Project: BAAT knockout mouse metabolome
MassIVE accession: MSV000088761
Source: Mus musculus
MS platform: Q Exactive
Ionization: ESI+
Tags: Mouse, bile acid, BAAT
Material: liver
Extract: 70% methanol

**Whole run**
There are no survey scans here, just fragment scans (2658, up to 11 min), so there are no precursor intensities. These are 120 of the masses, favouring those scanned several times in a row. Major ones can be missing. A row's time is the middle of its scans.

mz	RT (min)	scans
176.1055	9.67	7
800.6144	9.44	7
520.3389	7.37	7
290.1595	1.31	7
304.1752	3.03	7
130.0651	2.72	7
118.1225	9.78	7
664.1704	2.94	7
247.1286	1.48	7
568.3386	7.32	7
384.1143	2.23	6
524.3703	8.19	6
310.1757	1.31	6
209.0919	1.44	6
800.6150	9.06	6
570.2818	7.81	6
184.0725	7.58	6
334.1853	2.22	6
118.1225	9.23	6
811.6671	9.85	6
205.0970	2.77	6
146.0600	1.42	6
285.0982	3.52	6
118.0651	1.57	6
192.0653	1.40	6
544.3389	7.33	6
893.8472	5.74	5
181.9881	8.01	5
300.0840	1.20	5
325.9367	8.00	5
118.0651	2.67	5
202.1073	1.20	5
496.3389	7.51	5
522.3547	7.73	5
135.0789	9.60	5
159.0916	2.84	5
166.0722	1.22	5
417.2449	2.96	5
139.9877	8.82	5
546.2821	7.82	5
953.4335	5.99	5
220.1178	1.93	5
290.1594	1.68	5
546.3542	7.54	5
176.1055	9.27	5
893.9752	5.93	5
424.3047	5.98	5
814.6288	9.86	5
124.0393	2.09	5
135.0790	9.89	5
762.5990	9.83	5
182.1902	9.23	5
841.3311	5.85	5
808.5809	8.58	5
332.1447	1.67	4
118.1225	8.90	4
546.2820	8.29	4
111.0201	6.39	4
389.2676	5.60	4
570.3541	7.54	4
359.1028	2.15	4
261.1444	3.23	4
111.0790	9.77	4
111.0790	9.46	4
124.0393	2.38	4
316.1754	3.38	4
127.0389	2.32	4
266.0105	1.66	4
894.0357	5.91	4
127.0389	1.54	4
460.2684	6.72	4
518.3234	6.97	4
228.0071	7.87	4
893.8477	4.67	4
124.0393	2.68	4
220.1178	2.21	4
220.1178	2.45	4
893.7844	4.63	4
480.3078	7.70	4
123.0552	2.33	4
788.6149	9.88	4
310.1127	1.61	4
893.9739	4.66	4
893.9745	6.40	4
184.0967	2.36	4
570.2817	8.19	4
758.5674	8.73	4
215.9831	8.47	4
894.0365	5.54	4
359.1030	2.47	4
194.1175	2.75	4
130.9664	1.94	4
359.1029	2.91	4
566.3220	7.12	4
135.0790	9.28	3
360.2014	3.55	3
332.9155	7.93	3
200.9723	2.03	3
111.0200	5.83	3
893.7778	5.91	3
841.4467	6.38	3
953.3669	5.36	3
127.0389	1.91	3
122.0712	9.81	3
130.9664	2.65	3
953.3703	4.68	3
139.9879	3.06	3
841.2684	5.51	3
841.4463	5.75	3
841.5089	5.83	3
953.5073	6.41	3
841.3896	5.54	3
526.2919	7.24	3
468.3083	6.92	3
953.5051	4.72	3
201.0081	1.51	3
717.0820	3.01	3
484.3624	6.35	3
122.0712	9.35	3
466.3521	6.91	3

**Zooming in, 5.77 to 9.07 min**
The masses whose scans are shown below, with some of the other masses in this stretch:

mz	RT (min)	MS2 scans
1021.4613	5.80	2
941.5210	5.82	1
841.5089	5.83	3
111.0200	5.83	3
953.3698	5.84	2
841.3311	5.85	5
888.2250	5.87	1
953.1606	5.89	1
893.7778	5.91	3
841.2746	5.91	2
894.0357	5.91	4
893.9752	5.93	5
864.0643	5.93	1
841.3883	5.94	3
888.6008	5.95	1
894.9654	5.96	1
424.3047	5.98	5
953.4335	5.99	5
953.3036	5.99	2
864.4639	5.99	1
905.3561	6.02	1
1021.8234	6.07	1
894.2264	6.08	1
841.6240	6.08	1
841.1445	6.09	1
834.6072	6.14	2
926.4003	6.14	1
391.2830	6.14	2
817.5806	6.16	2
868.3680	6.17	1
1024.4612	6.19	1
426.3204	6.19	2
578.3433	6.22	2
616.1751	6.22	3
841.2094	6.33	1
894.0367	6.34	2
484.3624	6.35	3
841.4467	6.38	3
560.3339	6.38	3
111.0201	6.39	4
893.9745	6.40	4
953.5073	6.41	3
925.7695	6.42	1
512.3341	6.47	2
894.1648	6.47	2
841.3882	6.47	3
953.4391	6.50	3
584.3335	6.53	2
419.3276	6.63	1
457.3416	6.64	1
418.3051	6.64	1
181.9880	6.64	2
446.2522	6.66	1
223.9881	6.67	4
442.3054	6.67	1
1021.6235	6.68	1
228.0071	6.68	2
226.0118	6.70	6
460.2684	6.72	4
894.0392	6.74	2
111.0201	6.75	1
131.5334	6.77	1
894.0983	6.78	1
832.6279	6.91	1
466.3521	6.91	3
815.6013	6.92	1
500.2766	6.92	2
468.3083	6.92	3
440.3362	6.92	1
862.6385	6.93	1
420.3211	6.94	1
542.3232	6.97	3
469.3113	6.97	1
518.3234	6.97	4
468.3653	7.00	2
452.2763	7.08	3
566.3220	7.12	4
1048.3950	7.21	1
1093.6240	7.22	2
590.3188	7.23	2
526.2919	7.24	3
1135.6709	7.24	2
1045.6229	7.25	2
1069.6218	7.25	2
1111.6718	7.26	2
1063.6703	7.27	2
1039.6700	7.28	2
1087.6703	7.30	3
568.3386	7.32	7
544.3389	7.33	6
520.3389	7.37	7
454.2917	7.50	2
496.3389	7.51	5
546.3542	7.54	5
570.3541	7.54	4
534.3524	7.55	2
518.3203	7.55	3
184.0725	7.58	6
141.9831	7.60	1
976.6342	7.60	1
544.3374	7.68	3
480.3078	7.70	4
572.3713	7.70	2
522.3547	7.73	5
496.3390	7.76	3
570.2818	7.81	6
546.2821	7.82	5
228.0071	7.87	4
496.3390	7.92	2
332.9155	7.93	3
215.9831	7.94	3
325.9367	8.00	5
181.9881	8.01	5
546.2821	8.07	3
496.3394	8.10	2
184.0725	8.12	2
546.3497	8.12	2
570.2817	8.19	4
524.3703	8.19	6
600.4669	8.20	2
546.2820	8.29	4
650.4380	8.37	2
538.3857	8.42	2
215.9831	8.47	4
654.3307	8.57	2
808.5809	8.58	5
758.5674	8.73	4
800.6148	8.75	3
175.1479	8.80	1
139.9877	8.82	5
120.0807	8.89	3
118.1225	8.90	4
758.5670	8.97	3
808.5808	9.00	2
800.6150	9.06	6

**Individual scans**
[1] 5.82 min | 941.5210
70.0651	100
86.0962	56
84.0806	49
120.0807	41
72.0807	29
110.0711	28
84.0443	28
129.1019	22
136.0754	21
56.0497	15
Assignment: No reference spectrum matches. Formula: undetermined. Low-mass fragments fit 110.0711 C5H8N3+, 86.0962 C5H12N+, 84.0806 C5H10N+, 84.0443 C4H6NO+, 72.0807 C4H10N+, 70.0651 C4H8N+, 56.0497 C3H6N+. Often a marker: 110.0711 (histidine immonium), 86.0962 (leucine or isoleucine immonium), 84.0806 (lysine or pipecolate immonium); isomers are possible.

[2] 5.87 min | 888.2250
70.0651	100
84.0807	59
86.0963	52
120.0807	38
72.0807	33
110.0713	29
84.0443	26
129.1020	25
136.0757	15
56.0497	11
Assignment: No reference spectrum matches. Formula: undetermined. Low-mass fragments fit 110.0713 C5H8N3+, 86.0963 C5H12N+, 84.0807 C5H10N+, 84.0443 C4H6NO+, 72.0807 C4H10N+, 70.0651 C4H8N+, 56.0497 C3H6N+. Often a marker: 110.0713 (histidine immonium), 86.0963 (leucine or isoleucine immonium), 84.0807 (lysine or pipecolate immonium); isomers are possible.

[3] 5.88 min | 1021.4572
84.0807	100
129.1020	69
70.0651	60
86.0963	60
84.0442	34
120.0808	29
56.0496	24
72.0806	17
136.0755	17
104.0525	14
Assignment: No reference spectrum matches. Formula: undetermined. Low-mass fragments fit 86.0963 C5H12N+, 84.0807 C5H10N+, 84.0442 C4H6NO+, 72.0806 C4H10N+, 70.0651 C4H8N+, 56.0496 C3H6N+. Often a marker: 86.0963 (leucine or isoleucine immonium), 84.0807 (lysine or pipecolate immonium), 84.0442 (glutamate or glutamine fragment); isomers are possible.

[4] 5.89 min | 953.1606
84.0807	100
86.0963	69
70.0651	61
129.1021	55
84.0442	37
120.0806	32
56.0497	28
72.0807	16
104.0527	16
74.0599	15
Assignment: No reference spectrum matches. Formula: undetermined. Low-mass fragments fit 86.0963 C5H12N+, 84.0807 C5H10N+, 84.0442 C4H6NO+, 74.0599 C3H8NO+, 72.0807 C4H10N+, 70.0651 C4H8N+, 56.0497 C3H6N+. Often a marker: 86.0963 (leucine or isoleucine immonium), 84.0807 (lysine or pipecolate immonium), 84.0442 (glutamate or glutamine fragment); isomers are possible.

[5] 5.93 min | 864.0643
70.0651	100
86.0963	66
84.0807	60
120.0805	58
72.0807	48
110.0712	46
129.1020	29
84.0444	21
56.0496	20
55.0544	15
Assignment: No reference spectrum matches. Formula: undetermined. Low-mass fragments fit 110.0712 C5H8N3+, 86.0963 C5H12N+, 84.0807 C5H10N+, 84.0444 C4H6NO+, 72.0807 C4H10N+, 70.0651 C4H8N+, 56.0496 C3H6N+, 55.0544 C4H7+. Often a marker: 110.0712 (histidine immonium), 86.0963 (leucine or isoleucine immonium), 84.0807 (lysine or pipecolate immonium); isomers are possible.

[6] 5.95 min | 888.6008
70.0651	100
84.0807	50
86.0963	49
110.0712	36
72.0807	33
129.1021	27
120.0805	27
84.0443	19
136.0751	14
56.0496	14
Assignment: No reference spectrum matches. Formula: undetermined. Low-mass fragments fit 110.0712 C5H8N3+, 86.0963 C5H12N+, 84.0807 C5H10N+, 84.0443 C4H6NO+, 72.0807 C4H10N+, 70.0651 C4H8N+, 56.0496 C3H6N+. Often a marker: 110.0712 (histidine immonium), 86.0963 (leucine or isoleucine immonium), 84.0807 (lysine or pipecolate immonium); isomers are possible.

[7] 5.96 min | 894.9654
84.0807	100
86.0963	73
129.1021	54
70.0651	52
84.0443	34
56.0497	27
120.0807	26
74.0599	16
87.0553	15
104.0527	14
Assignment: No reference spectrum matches. Formula: undetermined. Low-mass fragments fit 87.0553 C3H7N2O+, 86.0963 C5H12N+, 84.0807 C5H10N+, 84.0443 C4H6NO+, 74.0599 C3H8NO+, 70.0651 C4H8N+, 56.0497 C3H6N+. Often a marker: 86.0963 (leucine or isoleucine immonium), 84.0807 (lysine or pipecolate immonium), 84.0443 (glutamate or glutamine fragment); isomers are possible.

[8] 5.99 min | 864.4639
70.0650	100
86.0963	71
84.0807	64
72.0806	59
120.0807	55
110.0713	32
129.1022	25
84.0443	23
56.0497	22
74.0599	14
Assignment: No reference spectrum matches. Formula: undetermined. Low-mass fragments fit 110.0713 C5H8N3+, 86.0963 C5H12N+, 84.0807 C5H10N+, 84.0443 C4H6NO+, 74.0599 C3H8NO+, 72.0806 C4H10N+, 70.0650 C4H8N+, 56.0497 C3H6N+. Often a marker: 110.0713 (histidine immonium), 86.0963 (leucine or isoleucine immonium), 84.0807 (lysine or pipecolate immonium); isomers are possible.

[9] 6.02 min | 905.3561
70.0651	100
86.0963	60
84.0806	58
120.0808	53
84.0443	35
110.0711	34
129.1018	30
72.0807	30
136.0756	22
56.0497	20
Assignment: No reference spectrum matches. Formula: undetermined. Low-mass fragments fit 110.0711 C5H8N3+, 86.0963 C5H12N+, 84.0806 C5H10N+, 84.0443 C4H6NO+, 72.0807 C4H10N+, 70.0651 C4H8N+, 56.0497 C3H6N+. Often a marker: 110.0711 (histidine immonium), 86.0963 (leucine or isoleucine immonium), 84.0806 (lysine or pipecolate immonium); isomers are possible.

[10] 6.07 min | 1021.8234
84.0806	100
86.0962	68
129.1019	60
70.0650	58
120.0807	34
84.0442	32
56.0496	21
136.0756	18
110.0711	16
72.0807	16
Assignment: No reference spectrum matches. Formula: undetermined. Low-mass fragments fit 110.0711 C5H8N3+, 86.0962 C5H12N+, 84.0806 C5H10N+, 84.0442 C4H6NO+, 72.0807 C4H10N+, 70.0650 C4H8N+, 56.0496 C3H6N+. Often a marker: 110.0711 (histidine immonium), 86.0962 (leucine or isoleucine immonium), 84.0806 (lysine or pipecolate immonium); isomers are possible.

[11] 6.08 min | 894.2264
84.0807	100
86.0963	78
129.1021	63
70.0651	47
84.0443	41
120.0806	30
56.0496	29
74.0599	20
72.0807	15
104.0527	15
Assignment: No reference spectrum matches. Formula: undetermined. Low-mass fragments fit 86.0963 C5H12N+, 84.0807 C5H10N+, 84.0443 C4H6NO+, 74.0599 C3H8NO+, 72.0807 C4H10N+, 70.0651 C4H8N+, 56.0496 C3H6N+. Often a marker: 86.0963 (leucine or isoleucine immonium), 84.0807 (lysine or pipecolate immonium), 84.0443 (glutamate or glutamine fragment); isomers are possible.

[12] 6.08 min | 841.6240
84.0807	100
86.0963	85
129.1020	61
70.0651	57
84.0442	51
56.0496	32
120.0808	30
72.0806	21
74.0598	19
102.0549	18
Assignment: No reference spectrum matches. Formula: undetermined. Low-mass fragments fit 102.0549 C4H8NO2+, 86.0963 C5H12N+, 84.0807 C5H10N+, 84.0442 C4H6NO+, 74.0598 C3H8NO+, 72.0806 C4H10N+, 70.0651 C4H8N+, 56.0496 C3H6N+. Often a marker: 86.0963 (leucine or isoleucine immonium), 84.0807 (lysine or pipecolate immonium), 84.0442 (glutamate or glutamine fragment); isomers are possible.

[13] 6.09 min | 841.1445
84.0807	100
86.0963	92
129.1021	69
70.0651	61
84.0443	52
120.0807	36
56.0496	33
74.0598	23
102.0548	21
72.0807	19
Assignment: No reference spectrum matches. Formula: undetermined. Low-mass fragments fit 102.0548 C4H8NO2+, 86.0963 C5H12N+, 84.0807 C5H10N+, 84.0443 C4H6NO+, 74.0598 C3H8NO+, 72.0807 C4H10N+, 70.0651 C4H8N+, 56.0496 C3H6N+. Often a marker: 86.0963 (leucine or isoleucine immonium), 84.0807 (lysine or pipecolate immonium), 84.0443 (glutamate or glutamine fragment); isomers are possible.

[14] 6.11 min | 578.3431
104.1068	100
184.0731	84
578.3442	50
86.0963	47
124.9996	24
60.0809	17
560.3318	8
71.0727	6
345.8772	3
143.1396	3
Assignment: Probably PC 20:2;O, C28H52NO9P, as [M+H]+.
Peaks:
  m/z 578.3442 C28H53NO9P+ (precursor)
  m/z 560.3318 C28H51NO8P+ (loss of H2O)
  m/z 184.0731 C5H15NO4P+
  m/z 124.9996 C2H6O4P+
  m/z 104.1068 C5H14NO+
  m/z 86.0963 C5H12N+
  m/z 60.0809 C3H10N+

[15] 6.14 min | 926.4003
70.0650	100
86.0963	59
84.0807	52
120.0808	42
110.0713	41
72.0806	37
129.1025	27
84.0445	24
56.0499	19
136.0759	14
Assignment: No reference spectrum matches. Formula: undetermined. Low-mass fragments fit 110.0713 C5H8N3+, 86.0963 C5H12N+, 84.0807 C5H10N+, 84.0445 C4H6NO+, 72.0806 C4H10N+, 70.0650 C4H8N+, 56.0499 C3H6N+. Often a marker: 110.0713 (histidine immonium), 86.0963 (leucine or isoleucine immonium), 84.0807 (lysine or pipecolate immonium); isomers are possible.

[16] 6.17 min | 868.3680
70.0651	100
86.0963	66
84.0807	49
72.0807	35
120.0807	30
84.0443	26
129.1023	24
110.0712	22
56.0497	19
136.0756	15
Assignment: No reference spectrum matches. Formula: undetermined. Low-mass fragments fit 110.0712 C5H8N3+, 86.0963 C5H12N+, 84.0807 C5H10N+, 84.0443 C4H6NO+, 72.0807 C4H10N+, 70.0651 C4H8N+, 56.0497 C3H6N+. Often a marker: 110.0712 (histidine immonium), 86.0963 (leucine or isoleucine immonium), 84.0807 (lysine or pipecolate immonium); isomers are possible.

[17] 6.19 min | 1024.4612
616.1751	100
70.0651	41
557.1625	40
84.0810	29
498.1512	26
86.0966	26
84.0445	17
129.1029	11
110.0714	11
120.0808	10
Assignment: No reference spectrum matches. Formula: undetermined. Low-mass fragments fit 86.0966 C5H12N+, 84.0810 C5H10N+, 84.0445 C4H6NO+, 70.0651 C4H8N+. Often a marker: 86.0966 (leucine or isoleucine immonium), 84.0810 (lysine or pipecolate immonium), 84.0445 (glutamate or glutamine fragment); isomers are possible.

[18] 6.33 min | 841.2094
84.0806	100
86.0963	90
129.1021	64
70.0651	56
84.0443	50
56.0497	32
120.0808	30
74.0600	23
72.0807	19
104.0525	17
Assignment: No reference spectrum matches. Formula: undetermined. Low-mass fragments fit 86.0963 C5H12N+, 84.0806 C5H10N+, 84.0443 C4H6NO+, 74.0600 C3H8NO+, 72.0807 C4H10N+, 70.0651 C4H8N+, 56.0497 C3H6N+. Often a marker: 86.0963 (leucine or isoleucine immonium), 84.0806 (lysine or pipecolate immonium), 84.0443 (glutamate or glutamine fragment); isomers are possible.

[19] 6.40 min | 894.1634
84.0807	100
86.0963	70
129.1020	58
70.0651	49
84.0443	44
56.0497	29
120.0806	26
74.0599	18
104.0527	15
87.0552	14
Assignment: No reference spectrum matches. Formula: undetermined. Low-mass fragments fit 87.0552 C3H7N2O+, 86.0963 C5H12N+, 84.0807 C5H10N+, 84.0443 C4H6NO+, 74.0599 C3H8NO+, 70.0651 C4H8N+, 56.0497 C3H6N+. Often a marker: 86.0963 (leucine or isoleucine immonium), 84.0807 (lysine or pipecolate immonium), 84.0443 (glutamate or glutamine fragment); isomers are possible.

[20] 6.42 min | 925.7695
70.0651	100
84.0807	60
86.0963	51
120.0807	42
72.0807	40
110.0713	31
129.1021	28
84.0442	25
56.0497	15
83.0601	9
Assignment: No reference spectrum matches. Formula: undetermined. Low-mass fragments fit 110.0713 C5H8N3+, 86.0963 C5H12N+, 84.0807 C5H10N+, 84.0442 C4H6NO+, 83.0601 C4H7N2+, 72.0807 C4H10N+, 70.0651 C4H8N+, 56.0497 C3H6N+. Often a marker: 110.0713 (histidine immonium), 86.0963 (leucine or isoleucine immonium), 84.0807 (lysine or pipecolate immonium); isomers are possible.

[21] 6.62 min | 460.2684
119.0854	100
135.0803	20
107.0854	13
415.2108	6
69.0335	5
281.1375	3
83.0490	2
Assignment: Ion formula probably C26H38NO6+. A better scan would help confirm this.
Peaks:
  m/z 415.2108 C24H31O6+ (loss of C2H7N)
  m/z 135.0803 C9H11O+
  m/z 119.0854 C9H11+
  m/z 107.0854 C8H11+
  m/z 69.0335 C4H5O+

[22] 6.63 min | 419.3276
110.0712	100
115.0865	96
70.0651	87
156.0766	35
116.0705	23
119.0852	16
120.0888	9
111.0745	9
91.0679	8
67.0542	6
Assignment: Ion C25H43N2O3+, likely [M+H]+ of C25H42N2O3; structure open.
Peaks:
  m/z 119.0852 C9H11+
  m/z 116.0705 C5H10NO2+
  m/z 115.0865 C5H11N2O+
  m/z 70.0651 C4H8N+
  m/z 67.0542 C5H7+

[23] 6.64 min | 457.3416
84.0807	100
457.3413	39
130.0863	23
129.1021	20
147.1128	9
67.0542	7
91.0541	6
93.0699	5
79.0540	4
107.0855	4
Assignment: Tentatively the lipid FA 22:6 amide of lysine (C28H44N2O3, [M+H]+).
Peaks:
  m/z 457.3413 C28H45N2O3+ (precursor)
  m/z 147.1128 C6H15N2O2+
  m/z 130.0863 C6H12NO2+
  m/z 107.0855 C8H11+
  m/z 93.0699 C7H9+
  m/z 91.0541 C7H7+
  m/z 84.0807 C5H10N+
  m/z 79.0540 C6H7+
  m/z 67.0542 C5H7+

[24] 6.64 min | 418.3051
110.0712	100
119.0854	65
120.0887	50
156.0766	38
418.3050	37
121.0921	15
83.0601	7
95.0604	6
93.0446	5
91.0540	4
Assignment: Tentatively the lipid FA 18:2 amide of histidine (C24H39N3O3, [M+H]+).
Peaks:
  m/z 418.3050 C24H40N3O3+ (precursor)
  m/z 156.0766 C6H10N3O2+
  m/z 119.0854 C9H11+
  m/z 110.0712 C5H8N3+
  m/z 95.0604 C5H7N2+
  m/z 93.0446 C5H5N2+
  m/z 83.0601 C4H7N2+

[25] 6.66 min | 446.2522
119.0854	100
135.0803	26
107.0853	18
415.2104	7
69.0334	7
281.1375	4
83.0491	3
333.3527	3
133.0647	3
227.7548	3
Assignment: Ion C25H36NO6+, likely [M+NH4]+ of C25H32O6; structure open.
Possible structures for C25H32O6 [M+NH4]+ (probability):
  Cc1ccc(C2OC(C(O)CO)C3OC(c4ccc(C)c(C)c4)OC(C)C3O2)cc1C: 13%
  Cc1ccc(C2OC3COC(c4ccc(C(C)C)cc4)OC3C(C(O)CO)O2)cc1C: 9%
  Cc1ccc(C2OCC3OC(c4ccc(C(C)C)cc4)OC(C(O)CO)C3O2)cc1C: 5%
  none of these: 73%
Peaks:
  m/z 415.2104 C24H31O6+ (loss of CH5N)
  m/z 281.1375 C15H21O5+
  m/z 135.0803 C9H11O+
  m/z 119.0854 C9H11+
  m/z 107.0853 C8H11+
  m/z 69.0334 C4H5O+

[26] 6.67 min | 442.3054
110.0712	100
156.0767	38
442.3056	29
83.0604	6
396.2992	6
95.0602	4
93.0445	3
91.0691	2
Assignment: Tentatively the lipid FA 20:4 amide of histidine (C26H39N3O3, [M+H]+).
Peaks:
  m/z 442.3056 C26H40N3O3+ (precursor)
  m/z 396.2992 C25H38N3O+ (loss of CH2O2)
  m/z 156.0767 C6H10N3O2+
  m/z 110.0712 C5H8N3+
  m/z 95.0602 C5H7N2+
  m/z 83.0604 C4H7N2+

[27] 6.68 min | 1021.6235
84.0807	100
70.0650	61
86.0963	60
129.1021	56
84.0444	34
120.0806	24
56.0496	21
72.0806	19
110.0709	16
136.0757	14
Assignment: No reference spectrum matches. Formula: undetermined. Low-mass fragments fit 110.0709 C5H8N3+, 86.0963 C5H12N+, 84.0807 C5H10N+, 84.0444 C4H6NO+, 72.0806 C4H10N+, 70.0650 C4H8N+, 56.0496 C3H6N+. Often a marker: 110.0709 (histidine immonium), 86.0963 (leucine or isoleucine immonium), 84.0807 (lysine or pipecolate immonium); isomers are possible.

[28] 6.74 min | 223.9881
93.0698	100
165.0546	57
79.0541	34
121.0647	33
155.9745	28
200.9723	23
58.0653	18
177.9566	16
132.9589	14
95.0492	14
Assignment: Reads as inorganic or metal-containing ion. A better scan would help confirm this.

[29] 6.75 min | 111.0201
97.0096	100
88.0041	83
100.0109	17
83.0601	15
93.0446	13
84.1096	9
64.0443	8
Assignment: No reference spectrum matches. Formula: undetermined.

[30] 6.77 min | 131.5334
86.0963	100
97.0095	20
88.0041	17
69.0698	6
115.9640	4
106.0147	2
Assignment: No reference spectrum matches. Formula: undetermined.

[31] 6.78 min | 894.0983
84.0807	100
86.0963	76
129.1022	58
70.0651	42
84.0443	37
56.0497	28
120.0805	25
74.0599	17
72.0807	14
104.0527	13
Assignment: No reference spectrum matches. Formula: undetermined. Low-mass fragments fit 86.0963 C5H12N+, 84.0807 C5H10N+, 84.0443 C4H6NO+, 74.0599 C3H8NO+, 72.0807 C4H10N+, 70.0651 C4H8N+, 56.0497 C3H6N+. Often a marker: 86.0963 (leucine or isoleucine immonium), 84.0807 (lysine or pipecolate immonium), 84.0443 (glutamate or glutamine fragment); isomers are possible.

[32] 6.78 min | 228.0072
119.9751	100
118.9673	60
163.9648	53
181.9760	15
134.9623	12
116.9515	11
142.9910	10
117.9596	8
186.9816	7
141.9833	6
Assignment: Reads as inorganic or metal-containing ion.

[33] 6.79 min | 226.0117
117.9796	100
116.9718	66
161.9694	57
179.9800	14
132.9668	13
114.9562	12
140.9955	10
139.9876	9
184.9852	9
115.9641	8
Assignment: Reads as inorganic or metal-containing ion.

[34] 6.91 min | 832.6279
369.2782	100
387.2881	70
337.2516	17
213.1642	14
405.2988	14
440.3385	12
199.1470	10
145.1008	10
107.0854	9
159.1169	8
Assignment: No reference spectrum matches. Formula: undetermined. Low-mass fragments fit 159.1169 C12H15+, 145.1008 C11H13+, 107.0854 C8H11+.

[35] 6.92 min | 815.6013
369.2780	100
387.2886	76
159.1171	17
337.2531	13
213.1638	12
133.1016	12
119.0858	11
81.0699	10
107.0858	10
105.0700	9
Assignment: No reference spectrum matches. Formula: undetermined. Low-mass fragments fit 159.1171 C12H15+, 133.1016 C10H13+, 119.0858 C9H11+, 107.0858 C8H11+, 105.0700 C8H9+, 81.0699 C6H9+.

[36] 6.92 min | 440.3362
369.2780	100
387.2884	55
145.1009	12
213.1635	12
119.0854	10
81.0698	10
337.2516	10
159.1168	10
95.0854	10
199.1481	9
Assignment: [M+NH4]+ of C25H42O5: Cholic Acid, Methyl Ester, COC(=O)CCC(C)C1CCC2C3C(O)CC4CC(O)CCC4(C)C3CC(O)C12C, or an isomer much like it.
Possible structures for C25H42O5 [M+NH4]+ (probability):
  Cholic Acid, Methyl Ester, COC(=O)CCC(C)C1CCC2C3C(O)CC4CC(O)CCC4(C)C3CC(O)C12C: 28%
  CC(CC(C)C1CCC2C3C(O)CC4CC(O)CCC4(C)C3CC(O)C12C)C(=O)O: 6%
  COC(=O)CCC(C)C1CC(O)C2C3C(O)CC4CC(O)CCC4(C)C3CCC12C: 3%
  none of these: 63%
Peaks:
  m/z 387.2884 C25H39O3+ (loss of 2 H2O + NH3)
  m/z 369.2780 C25H37O2+
  m/z 337.2516 C24H33O+
  m/z 213.1635 C16H21+
  m/z 199.1481 C15H19+
  m/z 159.1168 C12H15+
  m/z 145.1009 C11H13+
  m/z 119.0854 C9H11+
  m/z 95.0854 C7H11+
  m/z 81.0698 C6H9+

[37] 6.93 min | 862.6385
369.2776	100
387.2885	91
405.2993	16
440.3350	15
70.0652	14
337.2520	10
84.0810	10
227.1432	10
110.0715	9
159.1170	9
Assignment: Elutes with scan 36, and together they fit one molecule, C25H42O5, as [M+NH4]+ there and [2M+NH4]+ here. Tentatively Cholic Acid, Methyl Ester, COC(=O)CCC(C)C1CCC2C3C(O)CC4CC(O)CCC4(C)C3CC(O)C12C or a related isomer (C25H42O5, [2M+NH4]+). Another ion of the same compound would help confirm this.
Peaks:
  m/z 440.3350 C25H46NO5+
  m/z 405.2993 C25H41O4+
  m/z 387.2885 C25H39O3+
  m/z 369.2776 C25H37O2+
  m/z 337.2520 C24H33O+
  m/z 227.1432 C16H19O+
  m/z 159.1170 C12H15+
  m/z 84.0810 C5H10N+
  m/z 70.0652 C4H8N+

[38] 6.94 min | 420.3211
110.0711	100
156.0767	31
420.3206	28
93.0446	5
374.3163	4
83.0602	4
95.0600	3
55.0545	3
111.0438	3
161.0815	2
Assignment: Tentatively the lipid FA 18:1 amide of histidine (C24H41N3O3, [M+H]+).
Peaks:
  m/z 420.3206 C24H42N3O3+ (precursor)
  m/z 374.3163 C23H40N3O+ (loss of CH2O2)
  m/z 156.0767 C6H10N3O2+
  m/z 110.0711 C5H8N3+
  m/z 93.0446 C5H5N2+
  m/z 83.0602 C4H7N2+

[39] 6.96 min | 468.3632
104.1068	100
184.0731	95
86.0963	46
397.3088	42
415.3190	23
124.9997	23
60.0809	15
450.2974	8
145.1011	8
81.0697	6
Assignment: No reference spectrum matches. Formula: undetermined. Low-mass fragments fit 145.1011 C11H13+, 104.1068 C5H14NO+, 86.0963 C5H12N+, 81.0697 C6H9+, 60.0809 C3H10N+. Often a marker: 104.1068 (choline); isomers are possible.

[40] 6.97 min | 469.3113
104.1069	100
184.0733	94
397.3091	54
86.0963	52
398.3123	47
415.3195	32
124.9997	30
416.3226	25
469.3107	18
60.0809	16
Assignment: Ion formula C22H47NO7P+; adduct and structure open. What was isolated is the M+1 isotope of that ion.

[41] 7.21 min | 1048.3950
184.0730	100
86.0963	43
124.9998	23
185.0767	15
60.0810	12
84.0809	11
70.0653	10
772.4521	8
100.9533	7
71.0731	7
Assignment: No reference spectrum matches. Formula: undetermined. Low-mass fragments fit 86.0963 C5H12N+, 84.0809 C5H10N+, 70.0653 C4H8N+, 60.0810 C3H10N+.

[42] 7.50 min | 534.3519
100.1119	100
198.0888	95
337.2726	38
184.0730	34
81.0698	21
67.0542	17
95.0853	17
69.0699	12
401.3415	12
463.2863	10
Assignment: Tentatively the lipid PE O-22:2 (C27H52NO7P, [M+H]+).
Peaks:
  m/z 337.2726 C21H37O3+
  m/z 198.0888 C6H17NO4P+
  m/z 184.0730 C5H15NO4P+
  m/z 100.1119 C6H14N+
  m/z 95.0853 C7H11+
  m/z 81.0698 C6H9+
  m/z 69.0699 C5H9+
  m/z 67.0542 C5H7+

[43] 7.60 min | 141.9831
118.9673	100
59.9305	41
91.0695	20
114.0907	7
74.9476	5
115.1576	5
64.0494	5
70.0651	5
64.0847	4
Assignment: Reads as inorganic or metal-containing ion.

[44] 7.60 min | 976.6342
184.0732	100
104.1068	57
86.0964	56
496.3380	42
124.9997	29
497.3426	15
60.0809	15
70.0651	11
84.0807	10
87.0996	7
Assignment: Probably LPE 18:1, C23H46NO7P, as [2M+NH4]+. Another ion of the same compound would help confirm this.
Peaks:
  m/z 184.0732 C5H15NO4P+
  m/z 124.9997 C2H6O4P+
  m/z 104.1068 C5H14NO+
  m/z 86.0964 C5H12N+
  m/z 84.0807 C5H10N+
  m/z 70.0651 C4H8N+
  m/z 60.0809 C3H10N+

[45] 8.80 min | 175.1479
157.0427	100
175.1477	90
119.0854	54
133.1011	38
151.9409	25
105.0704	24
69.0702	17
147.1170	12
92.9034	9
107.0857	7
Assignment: Ion formula C13H19+; adduct and structure open.
Possible structures for C13H20O [M+H-H2O]+ (probability):
  2,5,5-trimethyl-1,3,6,7-tetrahydronaphthalen-2-ol, CC1(O)CC=C2C(=CCCC2(C)C)C1: 11%
  C=C(C)C1CC=C(C)C(O)(C=CC)C1: 5%
  none of these: 84%
Peaks:
  m/z 175.1477 C13H19+ (precursor)
  m/z 147.1170 C11H15+ (loss of C2H4)
  m/z 133.1011 C10H13+ (loss of C3H6)
  m/z 119.0854 C9H11+ (loss of C4H8)
  m/z 107.0857 C8H11+ (loss of C5H8)
  m/z 105.0704 C8H9+ (loss of C5H10)
  m/z 69.0702 C5H9+

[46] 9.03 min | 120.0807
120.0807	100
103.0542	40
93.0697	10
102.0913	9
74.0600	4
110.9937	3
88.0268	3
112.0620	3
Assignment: Ion formula C8H10N+; adduct and structure open. A better scan would help confirm this.
Peaks:
  m/z 103.0542 C8H7+ (loss of NH3)
  m/z 93.0697 C7H9+ (loss of HCN)

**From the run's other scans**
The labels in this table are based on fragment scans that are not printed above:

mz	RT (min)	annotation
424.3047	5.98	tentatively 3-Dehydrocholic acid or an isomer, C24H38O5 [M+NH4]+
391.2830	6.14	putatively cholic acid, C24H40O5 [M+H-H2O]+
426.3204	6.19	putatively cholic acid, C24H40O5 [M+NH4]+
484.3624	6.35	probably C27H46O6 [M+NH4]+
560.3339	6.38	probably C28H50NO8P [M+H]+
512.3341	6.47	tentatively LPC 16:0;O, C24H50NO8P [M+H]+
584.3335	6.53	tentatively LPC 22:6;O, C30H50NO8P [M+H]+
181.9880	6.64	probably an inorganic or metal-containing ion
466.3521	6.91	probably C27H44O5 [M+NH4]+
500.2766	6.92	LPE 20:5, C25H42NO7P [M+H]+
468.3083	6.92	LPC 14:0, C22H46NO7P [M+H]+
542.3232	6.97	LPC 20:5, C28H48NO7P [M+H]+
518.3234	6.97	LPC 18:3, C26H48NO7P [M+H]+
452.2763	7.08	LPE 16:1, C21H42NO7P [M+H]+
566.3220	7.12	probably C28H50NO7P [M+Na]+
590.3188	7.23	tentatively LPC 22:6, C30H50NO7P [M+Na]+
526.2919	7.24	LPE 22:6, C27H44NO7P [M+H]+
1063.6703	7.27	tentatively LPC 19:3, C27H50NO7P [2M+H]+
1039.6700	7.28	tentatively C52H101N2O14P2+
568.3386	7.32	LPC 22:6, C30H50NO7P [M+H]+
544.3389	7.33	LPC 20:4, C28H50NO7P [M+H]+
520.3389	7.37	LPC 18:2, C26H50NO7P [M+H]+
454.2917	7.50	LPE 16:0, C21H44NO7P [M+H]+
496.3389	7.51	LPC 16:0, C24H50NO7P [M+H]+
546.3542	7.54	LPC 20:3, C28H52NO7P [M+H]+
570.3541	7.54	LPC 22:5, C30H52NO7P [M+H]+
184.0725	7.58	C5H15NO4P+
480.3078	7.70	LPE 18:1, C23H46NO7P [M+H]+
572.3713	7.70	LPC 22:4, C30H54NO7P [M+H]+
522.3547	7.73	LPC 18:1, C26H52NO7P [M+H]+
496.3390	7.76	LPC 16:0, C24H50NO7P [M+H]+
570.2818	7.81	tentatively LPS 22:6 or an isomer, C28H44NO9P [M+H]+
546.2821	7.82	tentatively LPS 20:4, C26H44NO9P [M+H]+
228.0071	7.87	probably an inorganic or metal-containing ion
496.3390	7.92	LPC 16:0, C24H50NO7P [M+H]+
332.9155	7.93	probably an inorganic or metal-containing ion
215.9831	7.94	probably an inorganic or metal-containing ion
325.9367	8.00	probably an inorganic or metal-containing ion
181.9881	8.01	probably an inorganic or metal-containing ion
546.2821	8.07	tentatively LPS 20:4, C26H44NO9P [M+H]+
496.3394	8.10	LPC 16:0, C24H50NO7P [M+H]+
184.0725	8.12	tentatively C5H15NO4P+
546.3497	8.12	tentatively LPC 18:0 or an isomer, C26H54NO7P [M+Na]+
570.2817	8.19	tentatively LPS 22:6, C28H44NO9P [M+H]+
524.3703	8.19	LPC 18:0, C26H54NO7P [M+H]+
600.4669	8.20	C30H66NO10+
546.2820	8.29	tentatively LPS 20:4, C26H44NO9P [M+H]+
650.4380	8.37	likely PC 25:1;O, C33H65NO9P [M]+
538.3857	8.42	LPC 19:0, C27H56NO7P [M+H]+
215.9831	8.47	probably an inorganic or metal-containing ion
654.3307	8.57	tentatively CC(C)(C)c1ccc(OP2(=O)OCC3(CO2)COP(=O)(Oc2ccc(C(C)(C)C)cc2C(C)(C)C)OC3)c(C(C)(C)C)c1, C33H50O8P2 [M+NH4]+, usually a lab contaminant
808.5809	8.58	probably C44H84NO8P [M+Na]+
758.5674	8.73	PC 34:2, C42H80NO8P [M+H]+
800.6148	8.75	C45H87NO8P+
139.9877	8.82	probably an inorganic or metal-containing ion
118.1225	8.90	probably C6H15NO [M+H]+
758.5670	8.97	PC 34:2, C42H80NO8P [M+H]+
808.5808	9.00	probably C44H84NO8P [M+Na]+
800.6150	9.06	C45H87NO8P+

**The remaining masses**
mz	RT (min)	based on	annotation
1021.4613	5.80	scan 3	unlabelled
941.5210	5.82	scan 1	unlabelled
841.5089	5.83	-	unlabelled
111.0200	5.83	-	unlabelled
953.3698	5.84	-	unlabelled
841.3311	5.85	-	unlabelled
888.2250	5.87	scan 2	unlabelled
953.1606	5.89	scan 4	unlabelled
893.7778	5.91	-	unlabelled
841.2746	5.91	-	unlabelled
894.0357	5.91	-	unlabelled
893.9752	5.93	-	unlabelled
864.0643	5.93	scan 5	unlabelled
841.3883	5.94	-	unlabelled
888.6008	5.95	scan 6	unlabelled
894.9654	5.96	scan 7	unlabelled
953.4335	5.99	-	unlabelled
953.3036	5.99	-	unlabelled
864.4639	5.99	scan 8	unlabelled
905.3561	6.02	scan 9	unlabelled
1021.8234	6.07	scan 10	unlabelled
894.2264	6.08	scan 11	unlabelled
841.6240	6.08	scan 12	unlabelled
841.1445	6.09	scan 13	unlabelled
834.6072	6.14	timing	probably [2M+NH4]+ of the molecule that gives 426.3204 (putatively cholic acid)
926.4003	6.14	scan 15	unlabelled
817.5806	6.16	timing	probably [2M+H]+ of the molecule that gives 426.3204 (putatively cholic acid)
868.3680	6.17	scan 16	unlabelled
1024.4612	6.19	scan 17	unlabelled
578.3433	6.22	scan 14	likely PC 20:2;O, C28H52NO9P [M+H]+
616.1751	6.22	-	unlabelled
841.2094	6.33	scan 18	unlabelled
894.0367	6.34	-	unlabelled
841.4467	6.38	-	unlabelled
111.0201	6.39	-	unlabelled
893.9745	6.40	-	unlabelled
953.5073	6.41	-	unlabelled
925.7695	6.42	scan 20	unlabelled
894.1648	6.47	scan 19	unlabelled
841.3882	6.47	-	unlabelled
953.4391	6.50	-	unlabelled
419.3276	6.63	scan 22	probably C25H42N2O3 [M+H]+
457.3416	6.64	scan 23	tentatively FA 22:6 amide of lysine, C28H44N2O3 [M+H]+
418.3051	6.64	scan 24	tentatively FA 18:2 amide of histidine, C24H39N3O3 [M+H]+
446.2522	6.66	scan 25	probably C25H32O6 [M+NH4]+
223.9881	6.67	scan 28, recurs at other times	probably an inorganic or metal-containing ion (perhaps background, or a peak's tail)
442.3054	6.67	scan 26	tentatively FA 20:4 amide of histidine, C26H39N3O3 [M+H]+
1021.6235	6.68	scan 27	unlabelled
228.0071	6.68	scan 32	probably an inorganic or metal-containing ion
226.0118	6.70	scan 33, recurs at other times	probably an inorganic or metal-containing ion (perhaps background, or a peak's tail)
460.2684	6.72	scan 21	tentatively C26H38NO6+
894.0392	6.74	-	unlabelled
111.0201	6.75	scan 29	unlabelled
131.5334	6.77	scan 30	unlabelled
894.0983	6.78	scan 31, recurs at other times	unlabelled (perhaps background, or a peak's tail)
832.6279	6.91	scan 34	unlabelled
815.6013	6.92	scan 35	unlabelled
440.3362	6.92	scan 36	Cholic Acid, Methyl Ester or an isomer, C25H42O5 [M+NH4]+
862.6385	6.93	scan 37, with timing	probably [2M+NH4]+ of the molecule that gives 440.3362 (Cholic Acid, Methyl Ester or an isomer)
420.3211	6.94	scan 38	tentatively FA 18:1 amide of histidine, C24H41N3O3 [M+H]+
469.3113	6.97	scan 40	perhaps an isotope peak of C22H47NO7P+
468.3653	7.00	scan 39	unlabelled
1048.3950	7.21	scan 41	unlabelled
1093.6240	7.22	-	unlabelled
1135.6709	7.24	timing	probably [2M+H]+ of the molecule that gives 568.3386 (LPC 22:6)
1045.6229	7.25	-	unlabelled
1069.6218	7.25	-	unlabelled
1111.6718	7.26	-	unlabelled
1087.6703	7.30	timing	probably [2M+H]+ of the molecule that gives 544.3389 (LPC 20:4)
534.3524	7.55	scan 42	tentatively PE O-22:2, C27H52NO7P [M+H]+
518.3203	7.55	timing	probably [M+Na]+ of the molecule that gives 496.3389 (LPC 16:0)
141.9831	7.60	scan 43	probably an inorganic or metal-containing ion
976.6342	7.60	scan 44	likely LPE 18:1, C23H46NO7P [2M+NH4]+
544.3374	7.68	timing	probably [M+Na]+ of the molecule that gives 522.3547 (LPC 18:1)
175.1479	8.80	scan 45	C13H19+
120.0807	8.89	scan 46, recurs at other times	probably C8H10N+ (perhaps background, or a peak's tail)

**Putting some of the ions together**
- At 6.19 min, 3 masses probably come from one molecule, putatively cholic acid (C24H40O5): 426.3204 [M+NH4]+, 817.5806 [2M+H]+ and 834.6072 [2M+NH4]+.
- At 6.92 min, 2 masses probably come from one molecule, Cholic Acid, Methyl Ester or an isomer (C25H42O5): 440.3362 [M+NH4]+ and 862.6385 [2M+NH4]+.
- At 7.32 min, 2 masses probably come from one molecule, LPC 22:6 (C30H50NO7P): 568.3386 [M+H]+ and 1135.6709 [2M+H]+.
- At 7.33 min, 2 masses probably come from one molecule, LPC 20:4 (C28H50NO7P): 544.3389 [M+H]+ and 1087.6703 [2M+H]+.
- At 7.51 min, 2 masses probably come from one molecule, LPC 16:0 (C24H50NO7P): 496.3389 [M+H]+ and 518.3203 [M+Na]+.
- At 7.73 min, 2 masses probably come from one molecule, LPC 18:1 (C26H52NO7P): 522.3547 [M+H]+ and 544.3374 [M+Na]+.